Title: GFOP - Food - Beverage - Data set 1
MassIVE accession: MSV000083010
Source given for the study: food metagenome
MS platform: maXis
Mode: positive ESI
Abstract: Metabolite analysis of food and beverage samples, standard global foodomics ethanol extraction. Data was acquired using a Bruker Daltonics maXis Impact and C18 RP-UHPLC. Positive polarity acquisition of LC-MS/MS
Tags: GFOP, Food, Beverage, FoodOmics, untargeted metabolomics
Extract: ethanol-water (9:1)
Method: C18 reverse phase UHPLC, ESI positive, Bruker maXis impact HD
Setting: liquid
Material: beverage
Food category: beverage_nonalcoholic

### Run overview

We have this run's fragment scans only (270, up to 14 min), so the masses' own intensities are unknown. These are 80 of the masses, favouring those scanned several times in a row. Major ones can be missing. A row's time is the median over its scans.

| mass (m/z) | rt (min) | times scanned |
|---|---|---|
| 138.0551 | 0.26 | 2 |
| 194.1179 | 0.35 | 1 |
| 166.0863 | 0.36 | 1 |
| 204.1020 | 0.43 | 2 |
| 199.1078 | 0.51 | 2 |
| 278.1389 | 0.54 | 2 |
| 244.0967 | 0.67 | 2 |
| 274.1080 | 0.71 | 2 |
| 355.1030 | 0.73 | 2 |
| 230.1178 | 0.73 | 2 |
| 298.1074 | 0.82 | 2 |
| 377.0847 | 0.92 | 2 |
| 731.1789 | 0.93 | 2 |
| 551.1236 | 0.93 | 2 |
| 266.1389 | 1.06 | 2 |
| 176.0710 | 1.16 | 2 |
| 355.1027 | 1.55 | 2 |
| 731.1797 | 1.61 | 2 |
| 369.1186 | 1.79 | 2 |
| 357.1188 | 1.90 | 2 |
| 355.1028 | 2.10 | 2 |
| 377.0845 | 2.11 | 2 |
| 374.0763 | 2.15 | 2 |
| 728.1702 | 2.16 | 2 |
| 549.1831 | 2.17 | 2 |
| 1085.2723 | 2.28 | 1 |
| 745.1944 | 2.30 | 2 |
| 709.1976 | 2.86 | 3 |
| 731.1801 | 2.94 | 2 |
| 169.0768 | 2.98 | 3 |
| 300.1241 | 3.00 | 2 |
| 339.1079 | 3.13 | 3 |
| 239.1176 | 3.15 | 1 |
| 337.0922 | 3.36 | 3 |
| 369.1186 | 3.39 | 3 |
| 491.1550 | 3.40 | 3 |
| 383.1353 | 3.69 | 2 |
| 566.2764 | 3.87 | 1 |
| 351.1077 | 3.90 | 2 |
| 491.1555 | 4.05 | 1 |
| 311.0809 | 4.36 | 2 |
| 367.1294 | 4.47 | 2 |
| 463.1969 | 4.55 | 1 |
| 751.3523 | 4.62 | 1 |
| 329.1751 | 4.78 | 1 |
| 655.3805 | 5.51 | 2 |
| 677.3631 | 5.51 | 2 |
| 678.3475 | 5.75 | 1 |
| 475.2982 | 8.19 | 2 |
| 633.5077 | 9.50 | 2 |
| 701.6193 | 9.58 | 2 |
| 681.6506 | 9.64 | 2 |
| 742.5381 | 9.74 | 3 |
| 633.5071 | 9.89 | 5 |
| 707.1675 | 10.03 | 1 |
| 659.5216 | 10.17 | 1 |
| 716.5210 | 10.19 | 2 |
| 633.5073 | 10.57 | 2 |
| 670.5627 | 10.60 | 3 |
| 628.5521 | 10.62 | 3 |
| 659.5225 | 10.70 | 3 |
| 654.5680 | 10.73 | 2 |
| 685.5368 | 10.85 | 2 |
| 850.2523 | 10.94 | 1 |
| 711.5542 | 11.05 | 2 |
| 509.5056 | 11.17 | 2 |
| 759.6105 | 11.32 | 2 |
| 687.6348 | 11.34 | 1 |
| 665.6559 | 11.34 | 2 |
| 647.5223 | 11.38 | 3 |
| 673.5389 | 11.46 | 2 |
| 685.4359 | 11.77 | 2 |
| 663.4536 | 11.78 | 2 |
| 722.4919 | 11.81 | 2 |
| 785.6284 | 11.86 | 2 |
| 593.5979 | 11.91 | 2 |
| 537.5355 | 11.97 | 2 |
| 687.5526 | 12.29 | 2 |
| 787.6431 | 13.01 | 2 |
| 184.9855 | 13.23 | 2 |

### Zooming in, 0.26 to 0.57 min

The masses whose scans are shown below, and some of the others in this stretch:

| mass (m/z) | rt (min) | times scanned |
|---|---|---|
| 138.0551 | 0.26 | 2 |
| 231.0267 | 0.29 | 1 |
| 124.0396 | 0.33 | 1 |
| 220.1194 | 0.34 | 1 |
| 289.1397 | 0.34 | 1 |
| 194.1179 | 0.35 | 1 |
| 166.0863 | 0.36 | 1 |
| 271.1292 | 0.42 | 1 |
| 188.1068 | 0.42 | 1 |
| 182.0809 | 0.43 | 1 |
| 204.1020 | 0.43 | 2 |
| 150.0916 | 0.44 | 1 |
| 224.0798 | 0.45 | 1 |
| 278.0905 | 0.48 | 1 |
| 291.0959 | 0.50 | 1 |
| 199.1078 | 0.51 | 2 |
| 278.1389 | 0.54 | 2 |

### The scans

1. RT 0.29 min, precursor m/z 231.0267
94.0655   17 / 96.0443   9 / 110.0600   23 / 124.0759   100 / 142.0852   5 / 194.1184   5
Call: Tentative composition C7H12KO6+. This ion alone may not settle the call. Some main peaks are unassigned, so the spectrum may be mixed.

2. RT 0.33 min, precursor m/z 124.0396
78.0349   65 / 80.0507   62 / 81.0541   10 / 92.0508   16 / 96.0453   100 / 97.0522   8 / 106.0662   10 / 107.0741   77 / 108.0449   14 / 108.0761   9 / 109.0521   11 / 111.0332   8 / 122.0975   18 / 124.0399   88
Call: [M+H]+ of C6H5NO2; probably nicotinic acid, O=C(O)c1cccnc1 or a near isomer.

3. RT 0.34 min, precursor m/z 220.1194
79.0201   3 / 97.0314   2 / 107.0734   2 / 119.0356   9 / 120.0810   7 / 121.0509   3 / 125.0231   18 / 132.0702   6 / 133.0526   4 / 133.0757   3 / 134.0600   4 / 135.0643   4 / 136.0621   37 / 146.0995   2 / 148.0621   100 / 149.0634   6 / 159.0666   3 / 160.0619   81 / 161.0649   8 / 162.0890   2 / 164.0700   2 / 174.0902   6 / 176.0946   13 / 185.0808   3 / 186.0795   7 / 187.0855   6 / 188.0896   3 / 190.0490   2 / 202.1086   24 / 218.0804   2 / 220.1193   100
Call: The ion is C10H14N5O+. Likely class: Imidazopyrimidines.
Annotated peaks: m/z 220.1193 precursor | m/z 202.1086 C10H12N5+ | m/z 160.0619 C7H6N5+ | m/z 148.0621 C6H6N5+ | m/z 136.0621 C5H6N5+ | m/z 120.0810 C8H10N+ | m/z 119.0356 C5H3N4+

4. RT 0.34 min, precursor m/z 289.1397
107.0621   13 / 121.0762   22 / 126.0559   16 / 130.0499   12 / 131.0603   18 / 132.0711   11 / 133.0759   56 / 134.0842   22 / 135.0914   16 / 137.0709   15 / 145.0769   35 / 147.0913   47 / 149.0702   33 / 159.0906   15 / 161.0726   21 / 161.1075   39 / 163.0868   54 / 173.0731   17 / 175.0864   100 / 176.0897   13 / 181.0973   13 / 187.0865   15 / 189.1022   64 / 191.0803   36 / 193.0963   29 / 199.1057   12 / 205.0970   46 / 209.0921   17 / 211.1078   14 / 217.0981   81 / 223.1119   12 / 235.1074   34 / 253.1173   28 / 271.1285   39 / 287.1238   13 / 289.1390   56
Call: Likely formula C12H20N2O6 ([M+H]+, ion C12H21N2O6+). Likely class: Diazines.
Chance of each structure for C12H20N2O6 [M+H]+: 4-[6-(2,3,4-trihydroxybutyl)pyrazin-2-yl]butane-1,2,3-triol, OCC(O)C(O)Cc1cncc(CC(O)C(O)CO)n1: 9% | 4-[5-(2,3,4-trihydroxybutyl)pyrazin-2-yl]butane-1,2,3-triol, OCC(O)C(O)Cc1cnc(CC(O)C(O)CO)cn1 (in silico): 6% | something else: 85%
Annotated peaks: m/z 289.1390 precursor | m/z 235.1074 C12H15N2O3+ | m/z 217.0981 C12H13N2O2+ | m/z 211.1078 C10H15N2O3+ | m/z 209.0921 C10H13N2O3+ | m/z 205.0970 C11H13N2O2+ | m/z 189.1022 C11H13N2O+ | m/z 187.0865 C11H11N2O+ | m/z 181.0973 C9H13N2O2+ | m/z 175.0864 C10H11N2O+ | m/z 163.0868 C9H11N2O+ | m/z 161.1075 C10H13N2+ | m/z 147.0913 C9H11N2+ | m/z 145.0769 C9H9N2+ | m/z 137.0709 C7H9N2O+ | m/z 135.0914 C8H11N2+ | m/z 134.0842 C8H10N2+• | m/z 133.0759 C8H9N2+ | m/z 131.0603 C8H7N2+ | m/z 130.0499 C5H8NO3+ | m/z 126.0559 C6H8NO2+ | m/z 121.0762 C7H9N2+

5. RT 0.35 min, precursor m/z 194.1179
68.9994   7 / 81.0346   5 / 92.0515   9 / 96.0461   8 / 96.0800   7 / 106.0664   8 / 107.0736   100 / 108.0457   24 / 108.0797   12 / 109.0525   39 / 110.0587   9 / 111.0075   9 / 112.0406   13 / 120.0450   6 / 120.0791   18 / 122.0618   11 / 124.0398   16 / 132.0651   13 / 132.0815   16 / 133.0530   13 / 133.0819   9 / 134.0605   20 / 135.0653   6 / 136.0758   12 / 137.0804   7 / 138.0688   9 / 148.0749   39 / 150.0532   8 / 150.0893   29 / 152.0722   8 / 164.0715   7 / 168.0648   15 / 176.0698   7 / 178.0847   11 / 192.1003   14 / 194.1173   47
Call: Likely formula C11H15NO2 ([M+H]+, ion C11H16NO2+).
Chance of each structure for C11H15NO2 [M+H]+: 4-(4-methoxyphenyl)morpholine, COc1ccc(N2CCOCC2)cc1: 15% | something else: 85%
Annotated peaks: m/z 194.1173 precursor | m/z 164.0715 C9H10NO2+ | m/z 136.0758 C8H10NO+ | m/z 134.0605 C8H8NO+ | m/z 133.0530 C8H7NO+• | m/z 132.0815 C9H10N+ | m/z 124.0398 C6H6NO2+ | m/z 120.0450 C7H6NO+ | m/z 109.0525 C6H7NO+• | m/z 107.0736 C7H9N+• | m/z 106.0664 C7H8N+ | m/z 81.0346 C5H5O+

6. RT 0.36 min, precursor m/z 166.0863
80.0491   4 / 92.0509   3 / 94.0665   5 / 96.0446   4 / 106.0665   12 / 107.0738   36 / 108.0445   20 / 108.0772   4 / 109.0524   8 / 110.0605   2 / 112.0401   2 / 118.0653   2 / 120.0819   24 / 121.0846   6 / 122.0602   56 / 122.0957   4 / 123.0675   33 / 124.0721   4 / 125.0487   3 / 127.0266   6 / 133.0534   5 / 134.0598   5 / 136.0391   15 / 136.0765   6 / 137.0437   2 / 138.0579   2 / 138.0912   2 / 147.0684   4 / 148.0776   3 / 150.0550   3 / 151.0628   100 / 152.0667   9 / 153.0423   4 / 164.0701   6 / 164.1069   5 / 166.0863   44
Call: Likely formula C9H11NO2 ([M+H]+, ion C9H12NO2+).
Annotated peaks: m/z 166.0863 precursor | m/z 151.0628 C8H9NO2+• | m/z 136.0765 C8H10NO+ | m/z 136.0391 C7H6NO2+ | m/z 134.0598 C8H8NO+ | m/z 123.0675 C7H9NO+• | m/z 122.0602 C7H8NO+ | m/z 120.0819 C8H10N+ | m/z 108.0445 C6H6NO+ | m/z 107.0738 C7H9N+• | m/z 80.0491 C5H6N+

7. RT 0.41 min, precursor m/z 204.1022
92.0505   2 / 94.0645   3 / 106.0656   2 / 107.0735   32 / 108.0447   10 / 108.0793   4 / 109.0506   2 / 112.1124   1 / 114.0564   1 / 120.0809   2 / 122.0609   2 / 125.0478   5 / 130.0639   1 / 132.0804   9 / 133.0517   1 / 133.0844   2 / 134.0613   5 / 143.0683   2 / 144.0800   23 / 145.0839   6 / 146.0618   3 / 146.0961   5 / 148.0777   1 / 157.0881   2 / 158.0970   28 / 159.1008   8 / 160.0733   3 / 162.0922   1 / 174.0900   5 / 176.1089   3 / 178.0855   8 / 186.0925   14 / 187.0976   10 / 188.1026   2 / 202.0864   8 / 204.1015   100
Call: Tentative composition C12H14NO2+. This ion alone may not settle the call.
Annotated peaks: m/z 204.1015 precursor | m/z 186.0925 C12H12NO+ | m/z 158.0970 C11H12N+ | m/z 146.0961 C10H12N+ | m/z 134.0613 C8H8NO+ | m/z 132.0804 C9H10N+ | m/z 125.0478 C6H7NO2+• | m/z 122.0609 C7H8NO+ | m/z 120.0809 C8H10N+ | m/z 108.0447 C6H6NO+ | m/z 107.0735 C7H9N+• | m/z 106.0656 C7H8N+ | m/z 94.0645 C6H8N+ | m/z 92.0505 C6H6N+

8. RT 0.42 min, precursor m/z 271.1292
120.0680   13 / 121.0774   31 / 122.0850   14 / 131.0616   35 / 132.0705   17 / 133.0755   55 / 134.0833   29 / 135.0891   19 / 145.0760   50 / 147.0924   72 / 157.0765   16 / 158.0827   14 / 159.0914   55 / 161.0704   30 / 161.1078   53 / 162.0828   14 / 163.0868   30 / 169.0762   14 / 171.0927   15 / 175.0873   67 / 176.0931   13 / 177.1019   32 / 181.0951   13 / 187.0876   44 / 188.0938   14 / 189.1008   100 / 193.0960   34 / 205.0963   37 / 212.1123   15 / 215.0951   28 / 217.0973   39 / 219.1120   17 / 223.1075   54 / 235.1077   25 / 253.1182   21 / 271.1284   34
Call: Comes out with scan 4, and together they fit one molecule, C12H20N2O6, as [M+H]+ there and [M+H-H2O]+ here. The ion is then C12H19N2O5+.
Chance of each structure: OCC(O)C=Cc1cnc(CC(O)C(O)CO)cn1 as [M+H]+: 43% | 4-[6-(2,3,4-trihydroxybutyl)pyrazin-2-yl]butane-1,2,3-triol, OCC(O)C(O)Cc1cncc(CC(O)C(O)CO)n1 as [M+H-H2O]+: 6% | something else: 51%
Annotated peaks: m/z 271.1284 precursor | m/z 253.1182 C12H17N2O4+ | m/z 235.1077 C12H15N2O3+ | m/z 223.1075 C11H15N2O3+ | m/z 217.0973 C12H13N2O2+ | m/z 187.0876 C11H11N2O+ | m/z 177.1019 C10H13N2O+ | m/z 175.0873 C10H11N2O+ | m/z 171.0927 C11H11N2+ | m/z 169.0762 C11H9N2+ | m/z 163.0868 C9H11N2O+ | m/z 161.1078 C10H13N2+ | m/z 159.0914 C10H11N2+ | m/z 157.0765 C10H9N2+ | m/z 147.0924 C9H11N2+ | m/z 145.0760 C9H9N2+ | m/z 134.0833 C8H10N2+• | m/z 133.0755 C8H9N2+ | m/z 131.0616 C8H7N2+ | m/z 122.0850 C7H10N2+• | m/z 120.0680 C7H8N2+•

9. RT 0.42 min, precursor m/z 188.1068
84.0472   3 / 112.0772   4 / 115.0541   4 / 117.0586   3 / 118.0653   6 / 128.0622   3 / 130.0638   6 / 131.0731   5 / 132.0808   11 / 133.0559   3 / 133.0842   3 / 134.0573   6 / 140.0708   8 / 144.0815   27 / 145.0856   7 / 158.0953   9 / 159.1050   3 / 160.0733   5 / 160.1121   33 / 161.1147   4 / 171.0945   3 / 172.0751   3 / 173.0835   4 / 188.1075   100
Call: Tentative composition C12H14NO+. The call may need more than this one scan.
Annotated peaks: m/z 188.1075 precursor | m/z 173.0835 C11H11NO+• | m/z 160.1121 C11H14N+ | m/z 144.0815 C10H10N+ | m/z 132.0808 C9H10N+ | m/z 131.0731 C9H9N+• | m/z 118.0653 C8H8N+ | m/z 117.0586 C8H7N+• | m/z 115.0541 C9H7+

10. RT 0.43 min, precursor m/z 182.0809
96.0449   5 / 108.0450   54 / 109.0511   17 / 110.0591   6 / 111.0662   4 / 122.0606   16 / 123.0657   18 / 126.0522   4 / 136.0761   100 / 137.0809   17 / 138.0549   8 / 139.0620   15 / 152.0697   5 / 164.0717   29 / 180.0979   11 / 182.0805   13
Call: Likely formula C9H11NO3 ([M+H]+, ion C9H12NO3+).
Annotated peaks: m/z 182.0805 precursor | m/z 164.0717 C9H10NO2+ | m/z 138.0549 C7H8NO2+ | m/z 136.0761 C8H10NO+ | m/z 122.0606 C7H8NO+ | m/z 108.0450 C6H6NO+ | m/z 96.0449 C5H6NO+

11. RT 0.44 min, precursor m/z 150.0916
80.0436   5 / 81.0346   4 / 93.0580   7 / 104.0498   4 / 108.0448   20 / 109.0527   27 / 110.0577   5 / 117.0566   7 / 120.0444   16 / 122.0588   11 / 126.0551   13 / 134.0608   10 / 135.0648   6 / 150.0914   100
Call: The ion is C9H12NO+.
Annotated peaks: m/z 150.0914 precursor | m/z 134.0608 C8H8NO+ | m/z 120.0444 C7H6NO+ | m/z 109.0527 C6H7NO+• | m/z 108.0448 C6H6NO+ | m/z 104.0498 C7H6N+ | m/z 93.0580 C6H7N+• | m/z 81.0346 C5H5O+

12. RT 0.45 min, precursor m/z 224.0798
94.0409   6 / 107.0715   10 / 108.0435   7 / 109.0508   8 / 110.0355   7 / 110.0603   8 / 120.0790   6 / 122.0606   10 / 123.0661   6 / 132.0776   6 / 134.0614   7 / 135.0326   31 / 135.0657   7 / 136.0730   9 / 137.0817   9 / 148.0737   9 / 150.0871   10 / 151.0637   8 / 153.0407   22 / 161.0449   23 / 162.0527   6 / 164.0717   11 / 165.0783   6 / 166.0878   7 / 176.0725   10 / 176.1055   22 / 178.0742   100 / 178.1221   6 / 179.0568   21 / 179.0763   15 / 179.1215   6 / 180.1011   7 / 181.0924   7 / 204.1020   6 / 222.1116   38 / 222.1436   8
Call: Losses from the precursor: CH2O2 to 178.0742. Small ions: 122.0606 C7H8NO+, 110.0355 C4H4N3O+.

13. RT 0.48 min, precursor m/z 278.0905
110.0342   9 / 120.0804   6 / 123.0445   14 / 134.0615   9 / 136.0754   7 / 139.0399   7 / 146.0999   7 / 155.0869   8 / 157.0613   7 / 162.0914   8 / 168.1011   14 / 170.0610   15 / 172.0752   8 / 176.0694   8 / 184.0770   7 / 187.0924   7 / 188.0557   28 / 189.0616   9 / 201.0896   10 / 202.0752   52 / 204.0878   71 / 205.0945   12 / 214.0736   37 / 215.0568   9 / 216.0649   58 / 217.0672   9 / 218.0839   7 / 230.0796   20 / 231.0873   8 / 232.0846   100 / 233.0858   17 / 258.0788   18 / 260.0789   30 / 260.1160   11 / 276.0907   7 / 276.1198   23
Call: Losses from the precursor: CH2O2 to 232.0846, CH2O2 + H2O to 214.0736. Small ions: 157.0613 C6H9N2O3+, 139.0399 C7H7O3+, 123.0445 C7H7O2+.

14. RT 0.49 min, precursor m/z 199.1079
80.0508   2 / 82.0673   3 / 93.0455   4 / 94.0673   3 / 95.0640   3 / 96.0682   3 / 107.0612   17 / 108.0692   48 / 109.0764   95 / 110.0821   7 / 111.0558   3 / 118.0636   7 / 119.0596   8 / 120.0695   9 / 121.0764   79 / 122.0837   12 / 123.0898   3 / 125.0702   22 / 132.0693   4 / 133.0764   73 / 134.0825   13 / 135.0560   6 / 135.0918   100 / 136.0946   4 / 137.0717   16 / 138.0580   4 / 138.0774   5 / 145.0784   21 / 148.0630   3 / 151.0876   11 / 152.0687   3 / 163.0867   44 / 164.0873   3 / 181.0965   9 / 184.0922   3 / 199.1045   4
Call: Likely formula C9H14N2O3 ([M+H]+, ion C9H15N2O3+). Likely class: Diazines.
Chance of each structure for C9H14N2O3 [M+H]+: 2-Methyl-3-(2',3',4'-trihydroxybutyl)pyrazine, Cc1nccnc1CC(O)C(O)CO: 36% | 4-(6-methylpyrazin-2-yl)butane-1,2,3-triol, Cc1cncc(CC(O)C(O)CO)n1: 17% | something else: 47%
Annotated peaks: m/z 163.0867 C9H11N2O+ | m/z 151.0876 C8H11N2O+ | m/z 137.0717 C7H9N2O+ | m/z 135.0918 C8H11N2+ | m/z 135.0560 C7H7N2O+ | m/z 133.0764 C8H9N2+ | m/z 122.0837 C7H10N2+• | m/z 121.0764 C7H9N2+ | m/z 109.0764 C6H9N2+ | m/z 108.0692 C6H8N2+• | m/z 107.0612 C6H7N2+

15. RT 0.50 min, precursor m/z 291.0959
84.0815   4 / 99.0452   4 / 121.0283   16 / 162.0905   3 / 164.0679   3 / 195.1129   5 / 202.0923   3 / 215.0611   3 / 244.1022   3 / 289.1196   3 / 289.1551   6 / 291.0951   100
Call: Likely formula C12H16N2O5 ([M+Na]+, ion C12H16N2NaO5+). This ion alone may not settle the call.
Annotated peaks: m/z 291.0951 precursor | m/z 195.1129 C10H15N2O2+ | m/z 164.0679 C7H11NNaO2+ | m/z 121.0283 C7H5O2+ | m/z 99.0452 C5H7O2+ | m/z 84.0815 C5H10N+

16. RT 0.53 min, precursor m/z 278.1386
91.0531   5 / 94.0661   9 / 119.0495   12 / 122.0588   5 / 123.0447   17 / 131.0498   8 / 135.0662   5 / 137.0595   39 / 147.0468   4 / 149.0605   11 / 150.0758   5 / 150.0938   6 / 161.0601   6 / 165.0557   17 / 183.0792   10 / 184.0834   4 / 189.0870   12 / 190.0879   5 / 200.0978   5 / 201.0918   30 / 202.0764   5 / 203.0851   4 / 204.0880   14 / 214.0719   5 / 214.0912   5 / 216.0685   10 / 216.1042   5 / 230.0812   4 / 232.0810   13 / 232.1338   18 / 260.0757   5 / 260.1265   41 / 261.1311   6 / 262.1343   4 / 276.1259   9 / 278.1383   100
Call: Likely formula C15H19NO4 ([M+H]+, ion C15H20NO4+).

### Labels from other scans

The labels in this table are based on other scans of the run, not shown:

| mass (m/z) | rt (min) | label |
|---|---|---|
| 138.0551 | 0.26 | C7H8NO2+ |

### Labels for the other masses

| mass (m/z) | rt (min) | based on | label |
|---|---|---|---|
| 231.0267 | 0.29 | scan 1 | tentatively C7H12KO6+ (the spectrum may be mixed) |
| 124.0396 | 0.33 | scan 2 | likely nicotinic acid or an isomer, C6H5NO2 [M+H]+ |
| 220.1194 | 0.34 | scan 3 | C10H14N5O+ |
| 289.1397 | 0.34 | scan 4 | probably C12H20N2O6 [M+H]+ |
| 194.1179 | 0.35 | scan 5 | probably C11H15NO2 [M+H]+ |
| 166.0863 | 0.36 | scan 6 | probably C9H11NO2 [M+H]+ |
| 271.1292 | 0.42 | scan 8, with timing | probably [M+H-H2O]+ of the molecule that gives 289.1397 (C12H20N2O6) |
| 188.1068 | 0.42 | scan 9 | tentatively C12H14NO+ |
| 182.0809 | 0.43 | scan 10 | probably C9H11NO3 [M+H]+ |
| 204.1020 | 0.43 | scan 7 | tentatively C12H14NO2+ |
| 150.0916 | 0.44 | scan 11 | C9H12NO+ |
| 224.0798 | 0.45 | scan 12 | not assigned |
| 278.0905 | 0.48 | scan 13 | not assigned |
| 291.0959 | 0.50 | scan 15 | probably C12H16N2O5 [M+Na]+ |
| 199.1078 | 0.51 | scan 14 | probably C9H14N2O3 [M+H]+ |
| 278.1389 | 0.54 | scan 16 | probably C15H19NO4 [M+H]+ |

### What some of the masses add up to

- At 0.34 min, 2 masses probably come from one molecule, C12H20N2O6: 289.1397 [M+H]+ and 271.1292 [M+H-H2O]+.